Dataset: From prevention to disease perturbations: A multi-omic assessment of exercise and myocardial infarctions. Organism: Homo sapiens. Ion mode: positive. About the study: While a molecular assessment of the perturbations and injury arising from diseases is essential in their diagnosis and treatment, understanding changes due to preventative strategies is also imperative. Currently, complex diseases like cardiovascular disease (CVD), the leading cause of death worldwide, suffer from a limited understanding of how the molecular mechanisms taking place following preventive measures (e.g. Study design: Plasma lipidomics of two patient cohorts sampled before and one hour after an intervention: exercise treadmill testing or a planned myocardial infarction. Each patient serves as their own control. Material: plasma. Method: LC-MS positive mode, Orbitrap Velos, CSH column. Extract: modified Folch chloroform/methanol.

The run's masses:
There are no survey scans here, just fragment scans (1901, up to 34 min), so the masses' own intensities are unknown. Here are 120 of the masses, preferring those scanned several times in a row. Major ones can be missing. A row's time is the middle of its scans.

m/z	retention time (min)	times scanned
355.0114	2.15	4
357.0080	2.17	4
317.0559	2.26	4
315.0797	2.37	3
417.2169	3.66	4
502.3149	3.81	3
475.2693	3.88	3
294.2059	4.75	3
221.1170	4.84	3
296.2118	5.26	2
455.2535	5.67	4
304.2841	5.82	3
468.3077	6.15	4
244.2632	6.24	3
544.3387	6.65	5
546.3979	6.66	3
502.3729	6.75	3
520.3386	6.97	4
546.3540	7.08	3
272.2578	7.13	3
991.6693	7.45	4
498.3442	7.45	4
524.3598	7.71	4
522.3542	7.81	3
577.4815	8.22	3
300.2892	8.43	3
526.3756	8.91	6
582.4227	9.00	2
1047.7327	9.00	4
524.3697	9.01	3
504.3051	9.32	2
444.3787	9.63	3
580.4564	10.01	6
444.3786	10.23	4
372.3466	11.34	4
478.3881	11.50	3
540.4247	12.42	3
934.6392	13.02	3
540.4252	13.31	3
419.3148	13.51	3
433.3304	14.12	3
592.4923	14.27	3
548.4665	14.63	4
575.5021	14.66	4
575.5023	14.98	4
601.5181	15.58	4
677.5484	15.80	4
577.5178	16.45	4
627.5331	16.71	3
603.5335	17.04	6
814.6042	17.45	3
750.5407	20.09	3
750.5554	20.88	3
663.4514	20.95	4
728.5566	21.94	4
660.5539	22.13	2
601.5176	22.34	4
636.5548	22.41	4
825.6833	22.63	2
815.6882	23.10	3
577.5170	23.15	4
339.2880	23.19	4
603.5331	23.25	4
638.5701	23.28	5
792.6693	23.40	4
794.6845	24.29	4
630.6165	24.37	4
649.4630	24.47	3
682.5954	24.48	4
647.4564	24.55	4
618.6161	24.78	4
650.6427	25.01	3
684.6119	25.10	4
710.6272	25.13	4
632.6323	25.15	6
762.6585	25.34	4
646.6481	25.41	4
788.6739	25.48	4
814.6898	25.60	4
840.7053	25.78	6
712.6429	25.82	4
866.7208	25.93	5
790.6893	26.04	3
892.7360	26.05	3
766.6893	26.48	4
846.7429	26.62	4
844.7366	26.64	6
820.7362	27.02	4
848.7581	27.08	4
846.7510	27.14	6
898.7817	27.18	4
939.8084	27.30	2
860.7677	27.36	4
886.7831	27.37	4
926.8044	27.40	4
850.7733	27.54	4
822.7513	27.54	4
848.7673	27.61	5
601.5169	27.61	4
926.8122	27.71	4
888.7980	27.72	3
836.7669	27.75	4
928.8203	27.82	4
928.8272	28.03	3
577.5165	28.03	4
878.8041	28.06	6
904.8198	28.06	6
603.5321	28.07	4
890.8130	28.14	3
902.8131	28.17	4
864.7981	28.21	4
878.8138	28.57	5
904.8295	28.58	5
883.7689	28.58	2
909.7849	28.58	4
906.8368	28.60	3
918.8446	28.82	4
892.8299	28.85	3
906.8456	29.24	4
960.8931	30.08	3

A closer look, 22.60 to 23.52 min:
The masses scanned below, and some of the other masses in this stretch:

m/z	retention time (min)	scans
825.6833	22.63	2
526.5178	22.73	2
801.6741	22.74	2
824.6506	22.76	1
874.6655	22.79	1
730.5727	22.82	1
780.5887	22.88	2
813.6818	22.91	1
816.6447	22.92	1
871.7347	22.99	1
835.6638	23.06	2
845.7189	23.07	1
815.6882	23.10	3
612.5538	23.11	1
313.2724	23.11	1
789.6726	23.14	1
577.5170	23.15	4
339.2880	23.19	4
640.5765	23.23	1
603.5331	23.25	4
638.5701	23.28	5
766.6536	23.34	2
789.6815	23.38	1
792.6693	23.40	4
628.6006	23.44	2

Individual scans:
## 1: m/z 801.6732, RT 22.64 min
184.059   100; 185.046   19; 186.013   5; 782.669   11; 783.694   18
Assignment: Ion formula probably C46H92N2O6P+. The selected precursor is its M+2 isotope peak.

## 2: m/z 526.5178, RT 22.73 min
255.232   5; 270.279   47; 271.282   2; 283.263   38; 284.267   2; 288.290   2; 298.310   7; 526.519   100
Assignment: Ion formula C33H68NO3+; adduct and structure open. This scan alone may not settle the call. (p = 0.97).
Peaks: 255.232 C16H31O2+; 270.279 C17H36NO+; 283.263 C18H35O2+; 288.290 C17H38NO2+; 298.310 C19H40NO+; 526.519 C33H68NO3+ (precursor)

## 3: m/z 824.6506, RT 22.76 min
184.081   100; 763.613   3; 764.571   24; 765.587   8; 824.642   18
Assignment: Ion formula probably C48H91NO7P+. This scan alone may not settle the call.

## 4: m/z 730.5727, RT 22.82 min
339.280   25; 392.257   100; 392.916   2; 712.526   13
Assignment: Ion formula C41H81NO7P+; adduct and structure open. This scan alone may not settle the call.

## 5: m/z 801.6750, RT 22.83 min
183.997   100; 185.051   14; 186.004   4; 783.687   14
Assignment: Ion formula probably C46H92N2O6P+. The selected precursor is its M+2 isotope peak.

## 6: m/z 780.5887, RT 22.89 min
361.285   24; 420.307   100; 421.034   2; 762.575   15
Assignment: Ion formula probably C45H83NO7P+. This scan alone may not settle the call.

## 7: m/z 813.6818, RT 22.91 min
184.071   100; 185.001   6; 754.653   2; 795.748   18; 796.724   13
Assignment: Ion formula probably C47H94N2O6P+.

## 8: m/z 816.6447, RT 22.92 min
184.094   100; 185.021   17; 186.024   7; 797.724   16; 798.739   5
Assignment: Ion formula C46H91NO8P+; adduct and structure open. This scan alone may not settle the call.

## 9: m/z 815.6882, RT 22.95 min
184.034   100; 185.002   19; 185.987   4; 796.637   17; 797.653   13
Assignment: Ion formula probably C47H94N2O6P+. The selected precursor is its M+2 isotope peak.

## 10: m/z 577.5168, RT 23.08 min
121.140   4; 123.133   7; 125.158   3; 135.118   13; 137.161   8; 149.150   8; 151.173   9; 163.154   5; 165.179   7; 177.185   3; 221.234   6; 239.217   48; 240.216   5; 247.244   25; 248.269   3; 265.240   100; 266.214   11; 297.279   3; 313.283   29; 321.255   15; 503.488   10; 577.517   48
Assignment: Ion formula probably C37H69O4+. This scan alone may not settle the call. Some main peaks are unassigned, so the spectrum may be mixed.

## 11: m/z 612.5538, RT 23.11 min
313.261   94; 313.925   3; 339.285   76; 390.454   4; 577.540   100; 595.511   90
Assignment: Ion formula probably C37H74NO5+. This scan alone may not settle the call.

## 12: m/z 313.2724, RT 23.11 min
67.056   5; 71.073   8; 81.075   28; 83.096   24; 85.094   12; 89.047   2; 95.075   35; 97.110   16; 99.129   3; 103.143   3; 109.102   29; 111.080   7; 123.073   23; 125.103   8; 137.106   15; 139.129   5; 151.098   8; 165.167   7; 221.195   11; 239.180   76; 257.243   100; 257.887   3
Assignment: Ion formula probably C19H37O3+. This scan alone may not settle the call. Some main peaks are unassigned, so the spectrum may be mixed.

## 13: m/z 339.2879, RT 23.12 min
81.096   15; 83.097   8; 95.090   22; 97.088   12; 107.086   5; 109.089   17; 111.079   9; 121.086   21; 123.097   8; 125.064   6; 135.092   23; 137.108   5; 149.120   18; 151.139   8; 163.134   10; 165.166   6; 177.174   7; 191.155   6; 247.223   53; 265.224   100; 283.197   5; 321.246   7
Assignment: Ion formula C21H39O3+; adduct and structure open. This scan alone may not settle the call. Some main peaks are unassigned, so the spectrum may be mixed.

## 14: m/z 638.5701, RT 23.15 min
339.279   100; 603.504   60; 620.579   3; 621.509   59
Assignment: Ion formula probably C39H76NO5+. Some main peaks are unassigned, so the spectrum may be mixed.

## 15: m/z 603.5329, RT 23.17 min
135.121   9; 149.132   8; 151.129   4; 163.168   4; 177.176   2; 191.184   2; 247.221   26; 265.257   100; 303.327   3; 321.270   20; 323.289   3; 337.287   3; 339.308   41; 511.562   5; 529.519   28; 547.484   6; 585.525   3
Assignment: Ion formula probably C39H71O4+. Some main peaks are unassigned, so the spectrum may be mixed.

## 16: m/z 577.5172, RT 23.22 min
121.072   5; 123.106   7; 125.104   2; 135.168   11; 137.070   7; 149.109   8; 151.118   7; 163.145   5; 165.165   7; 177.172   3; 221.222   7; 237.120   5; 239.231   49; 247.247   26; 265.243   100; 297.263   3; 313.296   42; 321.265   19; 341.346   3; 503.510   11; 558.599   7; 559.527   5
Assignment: Ion formula C37H69O4+; adduct and structure open. This scan alone may not settle the call. Some main peaks are unassigned, so the spectrum may be mixed.

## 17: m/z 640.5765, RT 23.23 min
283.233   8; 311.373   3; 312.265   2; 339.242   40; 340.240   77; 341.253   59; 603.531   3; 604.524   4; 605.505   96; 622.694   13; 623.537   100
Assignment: Ion formula C39H76NO5+; adduct and structure open. The selected precursor is its M+2 isotope peak.

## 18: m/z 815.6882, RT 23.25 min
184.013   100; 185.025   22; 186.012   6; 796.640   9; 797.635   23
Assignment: A weak lead: SM 42:2;O2, C47H93N2O6P, [M+H]+. The selected precursor is its M+2 isotope peak. (p = 0.58)

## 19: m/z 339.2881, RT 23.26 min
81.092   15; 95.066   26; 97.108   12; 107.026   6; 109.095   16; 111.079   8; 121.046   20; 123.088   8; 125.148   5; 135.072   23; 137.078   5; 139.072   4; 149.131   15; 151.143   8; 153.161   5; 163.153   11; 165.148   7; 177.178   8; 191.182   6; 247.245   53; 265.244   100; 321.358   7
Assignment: Ion formula C21H39O3+; adduct and structure open. This scan alone may not settle the call. Some main peaks are unassigned, so the spectrum may be mixed.

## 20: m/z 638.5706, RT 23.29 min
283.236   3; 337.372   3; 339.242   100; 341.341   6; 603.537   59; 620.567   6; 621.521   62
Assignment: Ion formula probably C39H76NO5+.

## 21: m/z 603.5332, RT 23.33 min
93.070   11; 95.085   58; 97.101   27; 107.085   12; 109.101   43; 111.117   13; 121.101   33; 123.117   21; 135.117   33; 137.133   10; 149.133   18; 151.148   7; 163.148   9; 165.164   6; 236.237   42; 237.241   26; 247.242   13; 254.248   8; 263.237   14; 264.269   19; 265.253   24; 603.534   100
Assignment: Ion C39H71O4+, likely [M+H-H2O]+ of C39H72O5; structure open. (p = 0.87). Likely class: Glycerolipids.
Peaks: 93.070 C7H9+; 95.085 C7H11+; 97.101 C7H13+; 107.085 C8H11+; 109.101 C8H13+; 111.117 C8H15+; 121.101 C9H13+; 123.117 C9H15+; 135.117 C10H15+; 137.133 C10H17+; 149.133 C11H17+; 151.148 C11H19+; 163.148 C12H19+; 165.164 C12H21+; 247.242 C18H31+; 263.237 C18H31O+; 265.253 C18H33O+; 603.534 C39H71O4+ (precursor)

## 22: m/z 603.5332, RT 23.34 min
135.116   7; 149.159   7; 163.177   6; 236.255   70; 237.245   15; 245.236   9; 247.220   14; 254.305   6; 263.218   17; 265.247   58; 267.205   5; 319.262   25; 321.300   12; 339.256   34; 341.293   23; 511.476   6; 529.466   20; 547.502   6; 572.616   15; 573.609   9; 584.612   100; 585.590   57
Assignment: Ion formula probably C39H71O4+. This scan alone may not settle the call. Some main peaks are unassigned, so the spectrum may be mixed.

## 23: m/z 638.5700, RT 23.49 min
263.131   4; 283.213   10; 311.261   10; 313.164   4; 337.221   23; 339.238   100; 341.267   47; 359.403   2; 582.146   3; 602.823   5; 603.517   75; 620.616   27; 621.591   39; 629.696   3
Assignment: Ion formula probably C39H76NO5+.

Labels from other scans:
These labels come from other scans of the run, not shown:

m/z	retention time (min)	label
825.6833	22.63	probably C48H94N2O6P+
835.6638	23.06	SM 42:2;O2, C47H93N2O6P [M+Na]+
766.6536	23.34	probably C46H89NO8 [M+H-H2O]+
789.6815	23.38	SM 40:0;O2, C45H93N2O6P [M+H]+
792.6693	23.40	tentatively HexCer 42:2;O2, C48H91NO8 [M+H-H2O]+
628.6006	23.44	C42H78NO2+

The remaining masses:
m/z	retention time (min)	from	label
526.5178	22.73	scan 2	probably C33H68NO3+
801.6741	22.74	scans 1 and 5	perhaps an isotope peak of C46H92N2O6P+
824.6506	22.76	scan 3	tentatively C48H91NO7P+
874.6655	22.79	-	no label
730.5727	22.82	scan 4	probably C41H81NO7P+
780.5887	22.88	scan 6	tentatively C45H83NO7P+
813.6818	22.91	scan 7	tentatively C47H94N2O6P+
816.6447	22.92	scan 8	probably C46H91NO8P+
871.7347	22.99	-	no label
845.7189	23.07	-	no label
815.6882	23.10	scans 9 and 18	perhaps an isotope peak of C47H94N2O6P+
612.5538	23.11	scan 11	tentatively C37H74NO5+
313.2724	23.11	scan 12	tentatively C19H37O3+ (the spectrum may be mixed)
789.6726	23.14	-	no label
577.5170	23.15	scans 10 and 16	tentatively C37H69O4+ (the spectrum may be mixed)
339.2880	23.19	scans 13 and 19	probably C21H39O3+ (the spectrum may be mixed)
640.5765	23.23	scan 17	perhaps an isotope peak of C39H76NO5+
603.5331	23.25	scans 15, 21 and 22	probably C39H72O5 [M+H-H2O]+
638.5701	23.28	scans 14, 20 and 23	tentatively C39H76NO5+ (the spectrum may be mixed)